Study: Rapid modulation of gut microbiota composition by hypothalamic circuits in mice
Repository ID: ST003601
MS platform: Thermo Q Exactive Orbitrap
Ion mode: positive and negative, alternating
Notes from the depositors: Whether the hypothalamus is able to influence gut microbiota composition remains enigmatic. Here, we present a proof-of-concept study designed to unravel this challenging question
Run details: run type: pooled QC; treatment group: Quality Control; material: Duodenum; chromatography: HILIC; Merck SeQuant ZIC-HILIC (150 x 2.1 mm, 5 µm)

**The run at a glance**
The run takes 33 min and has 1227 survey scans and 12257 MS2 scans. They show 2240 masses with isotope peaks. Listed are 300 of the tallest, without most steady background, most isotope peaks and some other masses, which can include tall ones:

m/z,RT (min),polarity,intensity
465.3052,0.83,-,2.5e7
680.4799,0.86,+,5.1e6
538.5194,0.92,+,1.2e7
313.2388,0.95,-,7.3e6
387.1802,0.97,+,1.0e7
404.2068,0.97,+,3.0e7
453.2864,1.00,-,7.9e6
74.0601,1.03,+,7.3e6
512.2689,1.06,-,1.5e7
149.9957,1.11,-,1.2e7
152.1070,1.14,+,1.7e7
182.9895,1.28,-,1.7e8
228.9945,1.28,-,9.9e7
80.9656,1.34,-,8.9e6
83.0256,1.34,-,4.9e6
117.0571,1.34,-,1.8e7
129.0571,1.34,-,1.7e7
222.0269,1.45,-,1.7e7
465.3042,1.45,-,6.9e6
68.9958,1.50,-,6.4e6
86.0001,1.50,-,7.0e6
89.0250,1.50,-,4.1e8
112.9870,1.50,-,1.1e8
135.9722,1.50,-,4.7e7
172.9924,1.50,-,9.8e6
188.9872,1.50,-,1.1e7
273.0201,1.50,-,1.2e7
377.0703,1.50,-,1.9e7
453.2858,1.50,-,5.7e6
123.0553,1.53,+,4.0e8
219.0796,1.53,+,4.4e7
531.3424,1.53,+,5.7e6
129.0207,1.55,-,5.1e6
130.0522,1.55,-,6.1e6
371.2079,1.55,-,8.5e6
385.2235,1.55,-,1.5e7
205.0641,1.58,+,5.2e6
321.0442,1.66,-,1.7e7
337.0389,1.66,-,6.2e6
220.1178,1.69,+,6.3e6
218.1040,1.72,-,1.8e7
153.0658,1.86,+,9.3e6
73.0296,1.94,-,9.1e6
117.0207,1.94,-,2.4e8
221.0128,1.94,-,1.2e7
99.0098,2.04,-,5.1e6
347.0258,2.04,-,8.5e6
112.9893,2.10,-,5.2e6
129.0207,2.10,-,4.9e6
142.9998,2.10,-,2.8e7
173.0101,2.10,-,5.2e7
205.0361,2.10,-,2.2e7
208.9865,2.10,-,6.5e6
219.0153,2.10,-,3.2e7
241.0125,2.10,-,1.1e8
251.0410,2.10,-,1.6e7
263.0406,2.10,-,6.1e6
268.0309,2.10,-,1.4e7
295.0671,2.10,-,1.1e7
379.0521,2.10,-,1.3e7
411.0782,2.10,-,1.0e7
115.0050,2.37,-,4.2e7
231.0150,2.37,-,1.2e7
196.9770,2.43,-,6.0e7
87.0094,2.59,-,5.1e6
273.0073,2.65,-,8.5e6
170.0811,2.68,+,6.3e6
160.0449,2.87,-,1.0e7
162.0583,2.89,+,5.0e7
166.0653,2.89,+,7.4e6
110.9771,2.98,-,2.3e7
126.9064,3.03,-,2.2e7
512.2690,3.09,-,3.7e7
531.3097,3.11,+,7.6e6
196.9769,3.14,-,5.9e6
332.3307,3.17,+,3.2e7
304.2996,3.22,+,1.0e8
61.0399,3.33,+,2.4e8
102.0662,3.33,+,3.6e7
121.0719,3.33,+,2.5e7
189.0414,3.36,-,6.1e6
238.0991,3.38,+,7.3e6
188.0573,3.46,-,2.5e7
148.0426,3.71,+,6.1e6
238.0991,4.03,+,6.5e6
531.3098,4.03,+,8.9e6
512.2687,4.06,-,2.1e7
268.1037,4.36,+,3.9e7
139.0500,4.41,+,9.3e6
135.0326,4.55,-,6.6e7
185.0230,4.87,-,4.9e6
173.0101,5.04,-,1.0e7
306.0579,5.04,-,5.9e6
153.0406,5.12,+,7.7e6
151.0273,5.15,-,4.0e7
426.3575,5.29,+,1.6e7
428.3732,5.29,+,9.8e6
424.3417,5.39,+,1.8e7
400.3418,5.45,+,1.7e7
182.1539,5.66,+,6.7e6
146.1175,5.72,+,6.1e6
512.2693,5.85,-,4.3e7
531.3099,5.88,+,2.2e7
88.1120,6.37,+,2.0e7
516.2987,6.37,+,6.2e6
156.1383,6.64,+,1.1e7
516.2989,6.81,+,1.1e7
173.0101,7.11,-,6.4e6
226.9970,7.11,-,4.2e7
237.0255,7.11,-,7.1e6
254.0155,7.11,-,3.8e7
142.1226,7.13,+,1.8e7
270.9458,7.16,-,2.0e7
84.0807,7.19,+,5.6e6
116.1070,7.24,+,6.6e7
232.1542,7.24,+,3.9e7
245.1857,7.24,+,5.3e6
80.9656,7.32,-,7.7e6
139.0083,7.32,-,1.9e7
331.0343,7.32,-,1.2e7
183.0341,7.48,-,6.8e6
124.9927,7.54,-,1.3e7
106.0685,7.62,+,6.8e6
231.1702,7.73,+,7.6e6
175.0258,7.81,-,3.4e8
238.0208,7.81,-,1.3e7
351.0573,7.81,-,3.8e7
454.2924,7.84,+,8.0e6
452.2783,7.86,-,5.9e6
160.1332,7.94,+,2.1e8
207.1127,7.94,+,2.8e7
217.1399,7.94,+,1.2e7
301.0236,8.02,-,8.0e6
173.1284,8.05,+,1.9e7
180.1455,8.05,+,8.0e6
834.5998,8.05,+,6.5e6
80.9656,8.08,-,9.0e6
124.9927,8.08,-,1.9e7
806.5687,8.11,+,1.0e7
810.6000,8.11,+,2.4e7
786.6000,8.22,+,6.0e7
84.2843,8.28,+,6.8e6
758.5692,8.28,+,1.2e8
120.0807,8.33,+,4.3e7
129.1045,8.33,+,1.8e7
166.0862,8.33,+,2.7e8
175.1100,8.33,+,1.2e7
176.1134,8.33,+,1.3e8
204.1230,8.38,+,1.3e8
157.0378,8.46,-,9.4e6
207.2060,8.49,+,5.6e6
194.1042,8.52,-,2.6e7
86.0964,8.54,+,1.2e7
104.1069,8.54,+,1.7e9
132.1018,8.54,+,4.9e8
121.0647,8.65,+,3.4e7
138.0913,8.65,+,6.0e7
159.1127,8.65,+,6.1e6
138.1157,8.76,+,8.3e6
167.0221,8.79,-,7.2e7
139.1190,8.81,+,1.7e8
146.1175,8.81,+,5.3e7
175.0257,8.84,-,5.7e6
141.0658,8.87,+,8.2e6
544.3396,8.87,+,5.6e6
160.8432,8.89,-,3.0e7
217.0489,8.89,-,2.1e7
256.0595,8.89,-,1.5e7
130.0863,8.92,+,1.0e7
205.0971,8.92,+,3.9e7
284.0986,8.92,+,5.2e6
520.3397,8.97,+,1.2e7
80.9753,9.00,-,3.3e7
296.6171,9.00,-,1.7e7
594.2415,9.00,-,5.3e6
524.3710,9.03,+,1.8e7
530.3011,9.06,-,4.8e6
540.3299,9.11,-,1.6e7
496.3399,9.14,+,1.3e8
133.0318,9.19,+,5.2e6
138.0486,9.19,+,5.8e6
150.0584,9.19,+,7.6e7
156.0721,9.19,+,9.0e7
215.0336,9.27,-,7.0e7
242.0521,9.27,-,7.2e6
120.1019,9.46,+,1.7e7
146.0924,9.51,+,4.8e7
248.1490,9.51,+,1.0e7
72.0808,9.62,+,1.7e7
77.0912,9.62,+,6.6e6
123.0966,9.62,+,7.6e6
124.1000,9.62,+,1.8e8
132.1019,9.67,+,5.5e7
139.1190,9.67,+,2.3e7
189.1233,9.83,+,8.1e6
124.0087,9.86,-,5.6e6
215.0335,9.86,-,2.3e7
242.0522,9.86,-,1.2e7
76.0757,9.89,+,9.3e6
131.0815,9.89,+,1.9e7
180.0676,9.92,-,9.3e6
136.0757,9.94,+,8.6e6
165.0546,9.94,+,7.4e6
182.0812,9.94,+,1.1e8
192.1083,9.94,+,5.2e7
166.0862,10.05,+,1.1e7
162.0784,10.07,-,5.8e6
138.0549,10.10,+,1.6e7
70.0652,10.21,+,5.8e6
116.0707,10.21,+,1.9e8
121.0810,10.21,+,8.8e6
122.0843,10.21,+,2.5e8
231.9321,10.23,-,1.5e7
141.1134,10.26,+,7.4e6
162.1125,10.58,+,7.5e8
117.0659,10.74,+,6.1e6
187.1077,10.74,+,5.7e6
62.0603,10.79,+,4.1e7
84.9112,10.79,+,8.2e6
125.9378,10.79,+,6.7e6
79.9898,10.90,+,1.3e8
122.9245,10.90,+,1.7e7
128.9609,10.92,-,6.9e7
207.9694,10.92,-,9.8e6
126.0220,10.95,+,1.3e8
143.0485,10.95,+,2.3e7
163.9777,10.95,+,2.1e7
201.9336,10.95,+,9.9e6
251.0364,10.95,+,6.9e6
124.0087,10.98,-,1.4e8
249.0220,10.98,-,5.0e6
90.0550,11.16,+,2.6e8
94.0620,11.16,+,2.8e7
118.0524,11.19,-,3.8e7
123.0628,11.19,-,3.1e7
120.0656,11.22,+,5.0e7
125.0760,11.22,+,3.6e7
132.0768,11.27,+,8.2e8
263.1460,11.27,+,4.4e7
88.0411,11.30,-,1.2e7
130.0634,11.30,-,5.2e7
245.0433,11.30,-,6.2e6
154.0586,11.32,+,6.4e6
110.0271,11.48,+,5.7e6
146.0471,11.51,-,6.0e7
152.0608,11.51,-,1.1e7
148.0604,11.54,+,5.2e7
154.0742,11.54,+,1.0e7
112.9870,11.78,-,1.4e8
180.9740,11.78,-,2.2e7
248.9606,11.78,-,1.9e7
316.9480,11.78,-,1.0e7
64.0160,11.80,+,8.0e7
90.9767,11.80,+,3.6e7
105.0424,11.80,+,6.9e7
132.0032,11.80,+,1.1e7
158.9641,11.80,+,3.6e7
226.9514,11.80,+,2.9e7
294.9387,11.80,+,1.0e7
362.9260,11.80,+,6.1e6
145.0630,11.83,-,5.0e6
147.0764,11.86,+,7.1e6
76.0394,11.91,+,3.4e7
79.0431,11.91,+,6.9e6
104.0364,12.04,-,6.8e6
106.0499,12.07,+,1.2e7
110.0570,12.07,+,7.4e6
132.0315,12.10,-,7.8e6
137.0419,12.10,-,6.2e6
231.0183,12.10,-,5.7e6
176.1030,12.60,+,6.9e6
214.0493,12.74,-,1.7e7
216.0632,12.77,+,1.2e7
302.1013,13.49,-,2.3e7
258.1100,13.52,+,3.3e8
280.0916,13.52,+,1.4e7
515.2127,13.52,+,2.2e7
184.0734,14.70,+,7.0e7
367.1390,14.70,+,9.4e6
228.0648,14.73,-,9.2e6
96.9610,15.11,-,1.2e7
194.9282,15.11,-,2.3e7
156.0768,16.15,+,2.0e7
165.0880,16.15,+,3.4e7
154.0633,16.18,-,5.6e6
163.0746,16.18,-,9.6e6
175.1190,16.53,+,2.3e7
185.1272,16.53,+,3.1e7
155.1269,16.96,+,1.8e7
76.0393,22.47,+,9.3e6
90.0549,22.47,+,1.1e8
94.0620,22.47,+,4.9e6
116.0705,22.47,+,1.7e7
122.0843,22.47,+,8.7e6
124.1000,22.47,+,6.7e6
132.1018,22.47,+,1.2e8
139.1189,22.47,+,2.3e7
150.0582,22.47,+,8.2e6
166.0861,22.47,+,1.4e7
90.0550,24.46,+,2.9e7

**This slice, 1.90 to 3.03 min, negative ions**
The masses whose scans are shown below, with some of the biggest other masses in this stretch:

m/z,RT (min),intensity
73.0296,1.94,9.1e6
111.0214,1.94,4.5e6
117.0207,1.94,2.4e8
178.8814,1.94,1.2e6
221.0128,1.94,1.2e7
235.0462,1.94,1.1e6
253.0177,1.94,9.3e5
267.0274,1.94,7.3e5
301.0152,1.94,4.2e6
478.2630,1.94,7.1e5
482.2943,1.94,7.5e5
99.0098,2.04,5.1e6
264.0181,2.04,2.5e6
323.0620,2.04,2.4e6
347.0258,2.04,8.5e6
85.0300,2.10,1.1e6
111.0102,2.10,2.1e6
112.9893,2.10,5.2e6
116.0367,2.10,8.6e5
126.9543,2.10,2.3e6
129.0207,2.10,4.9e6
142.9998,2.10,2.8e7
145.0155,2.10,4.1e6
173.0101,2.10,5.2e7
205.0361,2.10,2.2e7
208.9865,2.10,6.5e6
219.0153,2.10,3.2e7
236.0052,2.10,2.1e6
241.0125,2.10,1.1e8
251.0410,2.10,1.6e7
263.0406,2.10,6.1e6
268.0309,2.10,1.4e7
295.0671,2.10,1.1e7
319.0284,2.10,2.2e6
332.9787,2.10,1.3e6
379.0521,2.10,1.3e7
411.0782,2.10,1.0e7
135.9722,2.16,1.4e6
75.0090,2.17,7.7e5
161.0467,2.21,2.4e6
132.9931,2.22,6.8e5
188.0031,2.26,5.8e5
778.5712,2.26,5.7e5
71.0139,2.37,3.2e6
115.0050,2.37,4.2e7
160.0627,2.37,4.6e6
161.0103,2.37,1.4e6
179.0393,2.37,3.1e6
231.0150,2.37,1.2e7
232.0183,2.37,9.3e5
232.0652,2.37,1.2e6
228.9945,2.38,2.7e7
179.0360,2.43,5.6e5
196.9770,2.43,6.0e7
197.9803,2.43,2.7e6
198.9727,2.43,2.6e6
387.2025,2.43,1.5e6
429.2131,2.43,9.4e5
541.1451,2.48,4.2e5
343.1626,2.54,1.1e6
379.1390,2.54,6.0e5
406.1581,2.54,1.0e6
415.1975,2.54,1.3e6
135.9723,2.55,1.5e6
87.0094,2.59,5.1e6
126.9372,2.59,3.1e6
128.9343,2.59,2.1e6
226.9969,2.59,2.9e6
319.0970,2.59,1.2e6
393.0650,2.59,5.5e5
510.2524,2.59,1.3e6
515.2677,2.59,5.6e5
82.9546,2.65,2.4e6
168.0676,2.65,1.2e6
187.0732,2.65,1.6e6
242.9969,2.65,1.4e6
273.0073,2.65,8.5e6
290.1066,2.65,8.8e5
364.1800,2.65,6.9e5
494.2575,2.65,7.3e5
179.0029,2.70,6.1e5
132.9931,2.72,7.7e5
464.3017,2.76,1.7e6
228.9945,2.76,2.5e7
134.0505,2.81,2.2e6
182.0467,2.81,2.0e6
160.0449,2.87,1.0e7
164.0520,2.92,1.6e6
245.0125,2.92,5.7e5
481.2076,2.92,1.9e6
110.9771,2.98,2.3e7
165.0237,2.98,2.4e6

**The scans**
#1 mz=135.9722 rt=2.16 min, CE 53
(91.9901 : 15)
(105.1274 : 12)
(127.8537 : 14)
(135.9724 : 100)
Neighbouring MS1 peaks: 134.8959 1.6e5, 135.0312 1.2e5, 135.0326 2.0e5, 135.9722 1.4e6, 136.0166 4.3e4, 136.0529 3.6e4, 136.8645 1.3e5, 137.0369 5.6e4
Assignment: Reads as inorganic or metal-containing ion. This scan alone may not settle the call. (p = 0.78)

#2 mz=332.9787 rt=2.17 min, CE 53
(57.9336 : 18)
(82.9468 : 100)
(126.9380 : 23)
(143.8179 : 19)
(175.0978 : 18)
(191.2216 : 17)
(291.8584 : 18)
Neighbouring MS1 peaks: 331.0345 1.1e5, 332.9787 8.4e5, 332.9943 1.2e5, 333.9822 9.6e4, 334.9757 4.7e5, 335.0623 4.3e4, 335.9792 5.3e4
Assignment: Reads as inorganic or metal-containing ion. (p = 0.65)

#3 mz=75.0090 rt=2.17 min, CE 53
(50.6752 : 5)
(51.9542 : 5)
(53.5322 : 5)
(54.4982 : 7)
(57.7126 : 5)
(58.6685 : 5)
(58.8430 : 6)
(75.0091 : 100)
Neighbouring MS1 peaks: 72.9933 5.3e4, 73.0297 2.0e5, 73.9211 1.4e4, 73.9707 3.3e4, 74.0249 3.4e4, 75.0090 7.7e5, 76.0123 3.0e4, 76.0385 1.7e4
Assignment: Ion formula C2H3O3-; adduct and structure open. This scan alone may not settle the call.

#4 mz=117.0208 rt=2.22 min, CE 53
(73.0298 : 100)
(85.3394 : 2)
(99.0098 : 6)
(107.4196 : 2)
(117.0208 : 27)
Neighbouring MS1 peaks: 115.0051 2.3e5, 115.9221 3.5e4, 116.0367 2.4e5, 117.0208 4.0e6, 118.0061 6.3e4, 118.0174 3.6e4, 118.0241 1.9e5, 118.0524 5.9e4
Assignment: Best ion formula, uncertain: C5HN4-. Another ion of the same compound would help confirm this.

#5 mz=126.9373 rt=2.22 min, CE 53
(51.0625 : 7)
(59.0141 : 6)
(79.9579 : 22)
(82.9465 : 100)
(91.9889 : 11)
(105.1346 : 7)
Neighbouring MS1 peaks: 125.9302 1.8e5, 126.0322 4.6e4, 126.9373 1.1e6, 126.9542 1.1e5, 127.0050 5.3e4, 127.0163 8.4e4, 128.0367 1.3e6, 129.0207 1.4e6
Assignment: Reads as inorganic or metal-containing ion. (p = 0.80)

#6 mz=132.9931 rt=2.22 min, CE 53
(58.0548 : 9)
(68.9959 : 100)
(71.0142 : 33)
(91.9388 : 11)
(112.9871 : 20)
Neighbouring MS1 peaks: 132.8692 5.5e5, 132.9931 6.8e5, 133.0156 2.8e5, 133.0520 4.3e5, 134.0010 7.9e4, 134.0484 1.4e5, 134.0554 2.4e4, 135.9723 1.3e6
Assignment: Unknown. The spectrum may be mixed.

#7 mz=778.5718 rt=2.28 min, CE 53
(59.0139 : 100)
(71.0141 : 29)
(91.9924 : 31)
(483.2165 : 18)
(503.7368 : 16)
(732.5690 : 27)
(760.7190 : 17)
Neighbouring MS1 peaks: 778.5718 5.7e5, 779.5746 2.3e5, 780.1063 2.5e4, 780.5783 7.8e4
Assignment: Best ion formula, uncertain: C41H80NO12-. (p = 0.81).
Annotated peaks: 71.0141 C3H3O2- | 59.0139 C2H3O2-

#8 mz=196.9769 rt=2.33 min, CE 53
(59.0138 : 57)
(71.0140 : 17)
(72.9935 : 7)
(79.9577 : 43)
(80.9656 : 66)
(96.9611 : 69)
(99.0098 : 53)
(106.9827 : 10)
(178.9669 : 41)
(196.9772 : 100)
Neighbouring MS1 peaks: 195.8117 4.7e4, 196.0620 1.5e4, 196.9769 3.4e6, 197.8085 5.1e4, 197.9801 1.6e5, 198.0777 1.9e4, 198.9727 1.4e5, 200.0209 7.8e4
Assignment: Precursor loses H2O to 178.9669.

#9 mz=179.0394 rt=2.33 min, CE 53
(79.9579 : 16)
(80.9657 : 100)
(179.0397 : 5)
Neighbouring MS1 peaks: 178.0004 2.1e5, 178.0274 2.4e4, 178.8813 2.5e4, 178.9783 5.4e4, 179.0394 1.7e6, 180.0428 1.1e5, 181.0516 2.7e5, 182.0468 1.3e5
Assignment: Reads as inorganic or metal-containing ion. This scan alone may not settle the call. (p = 0.78)

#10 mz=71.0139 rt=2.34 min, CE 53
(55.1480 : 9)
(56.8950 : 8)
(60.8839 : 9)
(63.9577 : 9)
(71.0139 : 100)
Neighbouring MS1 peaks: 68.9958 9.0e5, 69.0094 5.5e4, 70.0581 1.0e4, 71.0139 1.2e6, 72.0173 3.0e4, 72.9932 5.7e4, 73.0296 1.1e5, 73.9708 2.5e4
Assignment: Ion formula C3H3O2-; adduct and structure open. Possibly formed in the source.

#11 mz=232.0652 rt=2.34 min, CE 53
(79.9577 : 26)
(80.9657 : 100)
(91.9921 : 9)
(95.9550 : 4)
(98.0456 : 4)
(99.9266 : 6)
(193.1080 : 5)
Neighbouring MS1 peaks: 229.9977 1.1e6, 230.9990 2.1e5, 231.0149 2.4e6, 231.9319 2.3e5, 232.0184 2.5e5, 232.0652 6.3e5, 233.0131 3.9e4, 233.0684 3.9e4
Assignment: Formula candidates: C9H14NO4S-, score 0.56. The first would be C9H15NO4S as [M-H]-.

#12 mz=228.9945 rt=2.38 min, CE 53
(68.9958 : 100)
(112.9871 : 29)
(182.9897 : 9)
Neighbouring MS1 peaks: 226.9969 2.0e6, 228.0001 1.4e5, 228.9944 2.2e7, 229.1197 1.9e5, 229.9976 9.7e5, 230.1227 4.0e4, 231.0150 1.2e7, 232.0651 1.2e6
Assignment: Best ion formula, uncertain: C4H3F6O4-. (p = 0.84).
Annotated peaks: 182.9897 C3HF6O2- loss of CH2O2 | 68.9958 CF3-

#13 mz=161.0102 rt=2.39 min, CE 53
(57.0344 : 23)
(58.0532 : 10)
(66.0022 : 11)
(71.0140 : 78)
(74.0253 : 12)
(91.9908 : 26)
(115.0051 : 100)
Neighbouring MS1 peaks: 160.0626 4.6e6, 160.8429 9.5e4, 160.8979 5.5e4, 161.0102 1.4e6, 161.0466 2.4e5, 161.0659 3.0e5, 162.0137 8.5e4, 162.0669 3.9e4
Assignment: Precursor loses CH2O2 to 115.0051.

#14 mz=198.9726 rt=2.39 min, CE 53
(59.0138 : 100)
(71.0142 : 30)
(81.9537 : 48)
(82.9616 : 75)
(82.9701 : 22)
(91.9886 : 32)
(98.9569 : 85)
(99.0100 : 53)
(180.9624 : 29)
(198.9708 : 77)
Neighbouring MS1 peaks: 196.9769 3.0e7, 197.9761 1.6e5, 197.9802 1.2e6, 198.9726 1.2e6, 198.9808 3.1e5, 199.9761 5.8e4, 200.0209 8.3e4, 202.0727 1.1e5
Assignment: Precursor loses H2O to 180.9624.

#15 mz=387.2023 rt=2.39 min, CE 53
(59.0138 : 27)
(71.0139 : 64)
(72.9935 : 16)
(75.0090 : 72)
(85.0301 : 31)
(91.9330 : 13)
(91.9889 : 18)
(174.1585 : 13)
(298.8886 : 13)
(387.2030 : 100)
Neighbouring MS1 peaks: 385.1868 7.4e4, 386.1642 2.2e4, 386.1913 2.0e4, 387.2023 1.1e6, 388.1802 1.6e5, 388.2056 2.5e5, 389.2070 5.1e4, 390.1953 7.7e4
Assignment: Likely formula C19H32O8 ([M-H]-, ion C19H31O8-). (p = 0.87).
Annotated peaks: 387.2030 precursor | 85.0301 C4H5O2- | 75.0090 C2H3O3- | 72.9935 C2HO3- | 71.0139 C3H3O2- | 59.0138 C2H3O2-

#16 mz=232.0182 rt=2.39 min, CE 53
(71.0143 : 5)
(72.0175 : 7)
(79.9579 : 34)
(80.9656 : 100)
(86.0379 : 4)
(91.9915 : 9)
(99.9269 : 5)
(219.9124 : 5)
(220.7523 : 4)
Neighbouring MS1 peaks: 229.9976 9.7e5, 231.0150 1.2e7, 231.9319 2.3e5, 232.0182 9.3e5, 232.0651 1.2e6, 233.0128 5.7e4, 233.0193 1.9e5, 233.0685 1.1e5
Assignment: Reads as inorganic or metal-containing ion. (p = 0.80) The spectrum may be mixed.

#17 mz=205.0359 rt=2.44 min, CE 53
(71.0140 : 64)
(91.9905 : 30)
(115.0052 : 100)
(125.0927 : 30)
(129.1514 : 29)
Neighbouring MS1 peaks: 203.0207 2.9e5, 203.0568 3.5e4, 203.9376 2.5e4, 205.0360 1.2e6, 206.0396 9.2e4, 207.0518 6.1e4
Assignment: Best ion formula, uncertain: C7H9O7-. This scan alone may not settle the call.

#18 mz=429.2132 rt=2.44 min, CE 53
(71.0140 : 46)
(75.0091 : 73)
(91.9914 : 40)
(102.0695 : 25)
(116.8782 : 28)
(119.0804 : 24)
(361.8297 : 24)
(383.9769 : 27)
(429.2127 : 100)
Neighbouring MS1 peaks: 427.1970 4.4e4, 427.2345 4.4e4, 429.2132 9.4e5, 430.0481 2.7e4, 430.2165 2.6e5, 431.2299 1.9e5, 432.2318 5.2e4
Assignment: Best ion formula, uncertain: C21H33O9-. This scan alone may not settle the call. (p = 0.77).
Annotated peaks: 429.2127 precursor | 75.0091 C2H3O3- | 71.0140 C3H3O2-

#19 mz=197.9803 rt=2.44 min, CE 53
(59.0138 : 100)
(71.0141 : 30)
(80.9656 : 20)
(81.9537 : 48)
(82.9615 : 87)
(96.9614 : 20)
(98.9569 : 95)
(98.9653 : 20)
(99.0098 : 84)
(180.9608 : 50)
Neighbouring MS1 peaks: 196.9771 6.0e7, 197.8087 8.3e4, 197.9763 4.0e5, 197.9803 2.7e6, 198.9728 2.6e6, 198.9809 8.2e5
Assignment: Reads as inorganic or metal-containing ion. (p = 0.80)

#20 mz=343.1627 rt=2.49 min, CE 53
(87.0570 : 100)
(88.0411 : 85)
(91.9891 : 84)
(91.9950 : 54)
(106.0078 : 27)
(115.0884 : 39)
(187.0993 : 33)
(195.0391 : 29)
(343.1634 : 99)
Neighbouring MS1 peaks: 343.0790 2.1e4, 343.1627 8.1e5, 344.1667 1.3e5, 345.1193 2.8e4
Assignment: [M-H]- of C14H24N4O6; a weak lead is CC(=O)NC(C)C(=O)NC(C)C(=O)NC(C)C(=O)NC(C)C(=O)O or something close to it. This scan alone may not settle the call. (p = 0.62).
Annotated peaks: 343.1634 precursor | 187.0993 C10H11N4- | 115.0884 C5H11N2O- | 88.0411 C3H6NO2- | 87.0570 C3H7N2O-

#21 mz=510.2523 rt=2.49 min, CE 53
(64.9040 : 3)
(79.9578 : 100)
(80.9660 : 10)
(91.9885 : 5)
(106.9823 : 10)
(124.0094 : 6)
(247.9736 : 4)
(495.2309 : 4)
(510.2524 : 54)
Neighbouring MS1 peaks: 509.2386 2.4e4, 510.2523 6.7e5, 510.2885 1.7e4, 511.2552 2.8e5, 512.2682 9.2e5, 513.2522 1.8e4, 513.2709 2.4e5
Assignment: Best ion formula, uncertain: C26H40NO7S-. (p = 0.68).
Annotated peaks: 510.2524 precursor | 80.9660 HO3S-

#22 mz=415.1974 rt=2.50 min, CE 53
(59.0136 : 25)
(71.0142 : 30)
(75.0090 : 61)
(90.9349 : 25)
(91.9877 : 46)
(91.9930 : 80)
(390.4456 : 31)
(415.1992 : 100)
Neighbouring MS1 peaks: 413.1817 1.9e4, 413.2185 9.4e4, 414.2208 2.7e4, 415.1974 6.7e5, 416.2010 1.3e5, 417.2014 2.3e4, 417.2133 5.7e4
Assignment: Best ion formula, uncertain: C20H31O9-. This scan alone may not settle the call.

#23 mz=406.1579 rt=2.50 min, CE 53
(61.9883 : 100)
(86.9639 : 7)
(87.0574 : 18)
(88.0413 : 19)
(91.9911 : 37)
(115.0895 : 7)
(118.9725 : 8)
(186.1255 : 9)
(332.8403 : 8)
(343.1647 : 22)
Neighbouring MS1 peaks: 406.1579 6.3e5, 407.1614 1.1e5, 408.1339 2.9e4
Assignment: Elutes with scan 20, and together they fit one molecule, C14H24N4O6, as [M-H]- there and [M+NO3]- here. Without that clue: Formula candidates: C24H25NO3P-, score 0.10.

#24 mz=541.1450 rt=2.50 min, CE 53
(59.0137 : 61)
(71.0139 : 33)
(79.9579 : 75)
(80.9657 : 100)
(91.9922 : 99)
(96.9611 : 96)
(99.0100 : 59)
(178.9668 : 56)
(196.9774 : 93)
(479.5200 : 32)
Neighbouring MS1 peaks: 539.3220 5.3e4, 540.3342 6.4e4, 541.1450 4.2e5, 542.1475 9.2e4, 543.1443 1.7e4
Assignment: No annotation.

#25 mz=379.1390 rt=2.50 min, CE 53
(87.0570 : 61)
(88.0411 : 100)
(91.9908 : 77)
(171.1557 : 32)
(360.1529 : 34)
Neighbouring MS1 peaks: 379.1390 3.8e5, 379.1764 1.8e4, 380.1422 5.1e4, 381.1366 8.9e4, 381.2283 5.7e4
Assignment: Comes out with scan 20, and the two masses fit one molecule, C14H24N4O6, as [M-H]- there and [M+Cl]- here. [M+Cl]- of C14H24N4O6; a weak lead is CC(=O)NC(C)C(=O)NC(C)C(=O)NC(C)C(=O)NC(C)C(=O)O or something close to it. Another ion of the same compound would help confirm this. (p = 0.62).
Annotated peaks: 91.9908 C2H3ClNO- | 88.0411 C3H6NO2- | 87.0570 C3H7N2O-

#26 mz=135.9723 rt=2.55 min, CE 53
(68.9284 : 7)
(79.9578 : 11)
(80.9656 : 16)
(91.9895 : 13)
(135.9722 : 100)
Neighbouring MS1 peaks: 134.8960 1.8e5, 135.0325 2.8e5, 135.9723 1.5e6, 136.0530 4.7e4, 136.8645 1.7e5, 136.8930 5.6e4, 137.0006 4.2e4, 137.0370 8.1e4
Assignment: Reads as inorganic or metal-containing ion. (p = 0.80)

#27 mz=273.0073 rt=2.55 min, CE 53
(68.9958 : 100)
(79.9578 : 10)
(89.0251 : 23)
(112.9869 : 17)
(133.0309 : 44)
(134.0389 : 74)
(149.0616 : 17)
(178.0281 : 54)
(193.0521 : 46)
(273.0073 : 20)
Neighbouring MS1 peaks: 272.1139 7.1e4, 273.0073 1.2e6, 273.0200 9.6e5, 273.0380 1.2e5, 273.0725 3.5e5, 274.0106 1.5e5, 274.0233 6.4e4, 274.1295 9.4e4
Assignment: Likely formula C10H10O7S ([M-H]-, ion C10H9O7S-). The spectrum may be mixed.

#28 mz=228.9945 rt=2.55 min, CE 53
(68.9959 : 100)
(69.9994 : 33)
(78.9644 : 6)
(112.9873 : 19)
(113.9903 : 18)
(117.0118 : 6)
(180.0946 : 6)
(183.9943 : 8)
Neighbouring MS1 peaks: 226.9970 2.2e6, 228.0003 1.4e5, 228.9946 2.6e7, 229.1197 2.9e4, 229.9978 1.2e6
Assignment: Ion formula C4H3F6O4-; adduct and structure open. This scan alone may not settle the call. (p = 0.97).
Annotated peaks: 68.9959 CF3-

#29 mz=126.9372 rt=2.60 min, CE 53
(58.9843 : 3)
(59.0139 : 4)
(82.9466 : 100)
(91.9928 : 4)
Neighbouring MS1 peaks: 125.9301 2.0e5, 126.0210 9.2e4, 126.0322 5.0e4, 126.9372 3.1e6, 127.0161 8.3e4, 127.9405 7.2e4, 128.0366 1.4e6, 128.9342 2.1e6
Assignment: Reads as inorganic or metal-containing ion. This scan alone may not settle the call. (p = 0.78)

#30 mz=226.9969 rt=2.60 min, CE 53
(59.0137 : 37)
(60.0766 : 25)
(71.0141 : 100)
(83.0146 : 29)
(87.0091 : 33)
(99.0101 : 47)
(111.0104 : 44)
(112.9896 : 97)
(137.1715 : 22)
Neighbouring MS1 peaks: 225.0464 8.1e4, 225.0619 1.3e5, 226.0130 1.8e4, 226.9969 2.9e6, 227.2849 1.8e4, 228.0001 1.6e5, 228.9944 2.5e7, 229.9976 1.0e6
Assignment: Unassigned.

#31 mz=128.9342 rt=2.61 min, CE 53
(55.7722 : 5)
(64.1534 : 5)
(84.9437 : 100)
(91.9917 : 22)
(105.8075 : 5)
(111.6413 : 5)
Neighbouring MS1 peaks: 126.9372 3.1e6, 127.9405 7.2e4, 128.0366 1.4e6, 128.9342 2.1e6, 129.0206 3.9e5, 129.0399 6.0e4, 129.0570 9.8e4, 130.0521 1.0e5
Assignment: Reads as inorganic or metal-containing ion. This scan alone may not settle the call. (p = 0.78)

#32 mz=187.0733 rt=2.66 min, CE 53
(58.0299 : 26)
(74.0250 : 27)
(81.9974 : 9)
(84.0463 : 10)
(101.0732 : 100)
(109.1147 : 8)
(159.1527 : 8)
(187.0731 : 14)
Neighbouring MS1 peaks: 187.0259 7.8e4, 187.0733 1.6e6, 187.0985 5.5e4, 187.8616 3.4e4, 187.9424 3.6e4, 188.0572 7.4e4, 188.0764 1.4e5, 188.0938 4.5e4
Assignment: Precursor loses C3H2O3 to 101.0732, C5H7NO3 to 58.0299.

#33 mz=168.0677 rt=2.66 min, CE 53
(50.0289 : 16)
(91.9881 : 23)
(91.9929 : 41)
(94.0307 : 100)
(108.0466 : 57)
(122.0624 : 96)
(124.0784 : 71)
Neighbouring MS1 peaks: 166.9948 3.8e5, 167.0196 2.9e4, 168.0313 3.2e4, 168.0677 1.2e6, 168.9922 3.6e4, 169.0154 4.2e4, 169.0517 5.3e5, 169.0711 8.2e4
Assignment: Precursor loses CO2 to 124.0784, CH2O2 to 122.0624, C2H4O2 to 108.0466.

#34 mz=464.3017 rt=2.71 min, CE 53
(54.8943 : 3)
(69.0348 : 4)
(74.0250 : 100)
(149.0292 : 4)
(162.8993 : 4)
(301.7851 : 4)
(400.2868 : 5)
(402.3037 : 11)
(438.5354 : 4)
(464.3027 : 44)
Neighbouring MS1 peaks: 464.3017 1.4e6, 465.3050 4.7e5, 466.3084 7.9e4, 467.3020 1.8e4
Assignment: Likely formula C26H43NO6 ([M-H]-, ion C26H42NO6-). (p = 0.98). Likely class: Steroids and steroid derivatives.
Annotated peaks: 464.3027 precursor | 400.2868 C25H38NO3- loss of CH2O2 + H2O | 74.0250 C2H4NO2-
Structure candidates for C26H43NO6 [M-H]-, most likely first: glycohyocholic acid, CC(CCC(=O)NCC(=O)O)C1CCC2C3C(O)C(O)C4CC(O)CCC4(C)C3CCC12C 16% | glycocholic acid, CC(CCC(=O)NCC(=O)O)C1CCC2C3C(O)CC4CC(O)CCC4(C)C3CC(O)C12C 15% | CC(CCC(=O)NCC(=O)O)C1CCC2C3(O)CCC4CC(O)CCC4(C)C3CC(O)C12C 3% | not listed 66%

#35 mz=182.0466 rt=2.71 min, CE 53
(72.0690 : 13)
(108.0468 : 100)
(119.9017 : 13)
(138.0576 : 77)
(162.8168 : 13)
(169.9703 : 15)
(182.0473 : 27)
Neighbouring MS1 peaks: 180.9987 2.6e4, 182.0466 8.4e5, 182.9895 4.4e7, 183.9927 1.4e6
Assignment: Precursor loses CO2 to 138.0576, C2H2O3 to 108.0468.

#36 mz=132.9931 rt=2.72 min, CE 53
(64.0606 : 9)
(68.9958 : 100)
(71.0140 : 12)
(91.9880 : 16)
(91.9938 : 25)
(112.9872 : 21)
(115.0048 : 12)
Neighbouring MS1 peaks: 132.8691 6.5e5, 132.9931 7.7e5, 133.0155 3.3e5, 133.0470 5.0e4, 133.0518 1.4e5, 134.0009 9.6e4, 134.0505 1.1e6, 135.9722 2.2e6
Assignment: No annotation. The spectrum may be mixed.

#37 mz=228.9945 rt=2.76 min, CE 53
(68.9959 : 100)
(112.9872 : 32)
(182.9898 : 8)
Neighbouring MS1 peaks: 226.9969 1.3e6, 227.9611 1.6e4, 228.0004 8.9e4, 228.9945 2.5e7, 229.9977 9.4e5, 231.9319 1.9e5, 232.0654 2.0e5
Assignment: Best ion formula, uncertain: C4H3F6O4-. (p = 0.84).
Annotated peaks: 182.9898 C3HF6O2- loss of CH2O2 | 68.9959 CF3-

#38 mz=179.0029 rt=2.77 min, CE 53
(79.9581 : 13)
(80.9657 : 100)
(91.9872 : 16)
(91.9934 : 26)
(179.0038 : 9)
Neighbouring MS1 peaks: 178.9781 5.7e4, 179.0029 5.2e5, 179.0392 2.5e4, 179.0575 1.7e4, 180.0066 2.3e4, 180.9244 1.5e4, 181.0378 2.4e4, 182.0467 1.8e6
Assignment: Reads as inorganic or metal-containing ion. This scan alone may not settle the call. (p = 0.78)

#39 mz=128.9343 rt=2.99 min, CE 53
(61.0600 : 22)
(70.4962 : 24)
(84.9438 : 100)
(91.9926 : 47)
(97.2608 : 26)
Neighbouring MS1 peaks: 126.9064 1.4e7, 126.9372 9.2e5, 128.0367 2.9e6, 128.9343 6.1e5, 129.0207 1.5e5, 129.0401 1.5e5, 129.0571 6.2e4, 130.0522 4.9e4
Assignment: Reads as inorganic or metal-containing ion. This scan alone may not settle the call. (p = 0.78)

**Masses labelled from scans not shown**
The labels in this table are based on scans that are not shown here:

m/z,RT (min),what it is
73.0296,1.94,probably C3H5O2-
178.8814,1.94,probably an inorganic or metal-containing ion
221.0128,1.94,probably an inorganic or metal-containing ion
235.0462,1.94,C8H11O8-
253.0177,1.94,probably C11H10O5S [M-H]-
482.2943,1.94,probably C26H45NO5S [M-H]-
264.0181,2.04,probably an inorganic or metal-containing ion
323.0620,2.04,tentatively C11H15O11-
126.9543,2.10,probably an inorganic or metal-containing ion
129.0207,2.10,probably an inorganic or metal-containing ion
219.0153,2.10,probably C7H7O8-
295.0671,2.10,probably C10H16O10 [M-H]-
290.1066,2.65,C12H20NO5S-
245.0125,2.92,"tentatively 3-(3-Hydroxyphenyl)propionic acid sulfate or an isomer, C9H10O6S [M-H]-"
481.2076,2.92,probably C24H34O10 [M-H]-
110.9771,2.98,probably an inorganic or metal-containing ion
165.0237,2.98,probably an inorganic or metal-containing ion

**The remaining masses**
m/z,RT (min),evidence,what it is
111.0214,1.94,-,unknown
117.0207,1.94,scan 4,tentatively C5HN4-
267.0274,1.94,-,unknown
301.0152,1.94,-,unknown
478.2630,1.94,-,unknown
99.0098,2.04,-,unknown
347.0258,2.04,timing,probably [2M-H]- of the molecule that gives 219.0153 (C6H6O6)
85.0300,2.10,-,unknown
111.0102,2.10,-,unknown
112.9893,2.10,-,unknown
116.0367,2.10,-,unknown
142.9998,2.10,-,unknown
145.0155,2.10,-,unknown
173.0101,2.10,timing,probably [M-H]- of the molecule that gives 219.0153 (C6H6O6)
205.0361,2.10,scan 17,"tentatively C7H9O7-, which with 251.0410, 241.0125, 268.0309, 319.0284 and 411.0782 fits [M-H]- of C7H10O7"
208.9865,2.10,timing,probably [M+Cl]- of the molecule that gives 219.0153 (C6H6O6)
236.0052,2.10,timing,probably [M+NO3]- of the molecule that gives 219.0153 (C6H6O6)
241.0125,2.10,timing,probably [M+Cl]- of the molecule that gives 205.0361 (tentatively C7H10O7)
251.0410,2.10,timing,probably [M+HCOO]- of the molecule that gives 205.0361 (tentatively C7H10O7)
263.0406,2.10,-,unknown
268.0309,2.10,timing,probably [M+NO3]- of the molecule that gives 205.0361 (tentatively C7H10O7)
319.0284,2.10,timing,probably [M+CF3COO]- of the molecule that gives 205.0361 (tentatively C7H10O7)
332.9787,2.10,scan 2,probably an inorganic or metal-containing ion
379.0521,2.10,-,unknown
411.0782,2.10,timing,probably [2M-H]- of the molecule that gives 205.0361 (tentatively C7H10O7)
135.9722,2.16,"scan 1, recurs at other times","probably an inorganic or metal-containing ion (perhaps background, or a peak's tail)"
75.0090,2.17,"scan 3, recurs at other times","probably C2H3O3- (perhaps background, or a peak's tail)"
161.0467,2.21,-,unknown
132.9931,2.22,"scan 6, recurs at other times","unknown (perhaps background, or a peak's tail)"
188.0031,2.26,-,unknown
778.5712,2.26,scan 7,tentatively C41H80NO12-
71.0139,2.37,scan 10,probably C3H3O2-
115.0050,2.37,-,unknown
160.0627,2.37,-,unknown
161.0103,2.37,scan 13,unknown
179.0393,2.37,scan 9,probably an inorganic or metal-containing ion
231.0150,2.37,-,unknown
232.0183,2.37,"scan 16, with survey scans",probably an isotope peak of 231.0150
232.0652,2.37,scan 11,unknown
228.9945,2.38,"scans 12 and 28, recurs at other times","tentatively C4H3F6O4- (perhaps background, or a peak's tail)"
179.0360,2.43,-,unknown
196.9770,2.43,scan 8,unknown
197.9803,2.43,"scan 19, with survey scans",probably an isotope peak of 196.9770
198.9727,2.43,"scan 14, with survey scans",probably an isotope peak of 196.9770
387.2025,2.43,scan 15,probably C19H32O8 [M-H]-
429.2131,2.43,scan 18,tentatively C21H33O9-
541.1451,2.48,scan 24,unknown
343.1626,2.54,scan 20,"tentatively CC(=O)NC(C)C(=O)NC(C)C(=O)NC(C)C(=O)NC(C)C(=O)O or an isomer, C14H24N4O6 [M-H]-"
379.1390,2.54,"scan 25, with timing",probably [M+Cl]- of the molecule that gives 343.1626 (C14H24N4O6)
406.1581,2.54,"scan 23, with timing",probably [M+NO3]- of the molecule that gives 343.1626 (C14H24N4O6)
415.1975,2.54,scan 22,tentatively C20H31O9-
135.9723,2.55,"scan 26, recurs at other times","probably an inorganic or metal-containing ion (perhaps background, or a peak's tail)"
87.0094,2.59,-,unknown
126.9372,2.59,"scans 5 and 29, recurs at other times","probably an inorganic or metal-containing ion (perhaps background, or a peak's tail)"
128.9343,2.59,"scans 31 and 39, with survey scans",probably an isotope peak of 126.9372
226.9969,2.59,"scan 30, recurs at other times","unknown (perhaps background, or a peak's tail)"
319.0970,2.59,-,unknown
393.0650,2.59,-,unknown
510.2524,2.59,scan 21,tentatively C26H40NO7S-
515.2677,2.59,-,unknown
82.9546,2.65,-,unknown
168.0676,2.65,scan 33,unknown
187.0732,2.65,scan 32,unknown
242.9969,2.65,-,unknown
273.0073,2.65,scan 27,probably C10H10O7S [M-H]- (the spectrum may be mixed)
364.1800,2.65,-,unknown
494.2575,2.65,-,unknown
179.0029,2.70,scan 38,probably an inorganic or metal-containing ion
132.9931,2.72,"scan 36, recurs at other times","unknown (perhaps background, or a peak's tail)"
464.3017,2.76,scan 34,probably C26H43NO6 [M-H]-
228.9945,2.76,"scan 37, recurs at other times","tentatively C4H3F6O4- (perhaps background, or a peak's tail)"
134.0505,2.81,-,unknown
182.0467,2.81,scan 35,unknown
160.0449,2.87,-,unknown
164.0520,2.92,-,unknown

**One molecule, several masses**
- At 2.10 min, 6 masses probably come from one molecule, C7H10O7: 205.0361 [M-H]-, 251.0410 [M+HCOO]-, 241.0125 [M+Cl]-, 268.0309 [M+NO3]-, 319.0284 [M+CF3COO]- and 411.0782 [2M-H]-.
- At 2.10 min, 5 masses probably come from one molecule, C6H6O6: 219.0153 [M+HCOO]-, 173.0101 [M-H]-, 208.9865 [M+Cl]-, 236.0052 [M+NO3]- and 347.0258 [2M-H]-.
- At 2.54 min, 3 masses probably come from one molecule, tentatively CC(=O)NC(C)C(=O)NC(C)C(=O)NC(C)C(=O)NC(C)C(=O)O or an isomer (C14H24N4O6): 343.1626 [M-H]-, 379.1390 [M+Cl]- and 406.1581 [M+NO3]-.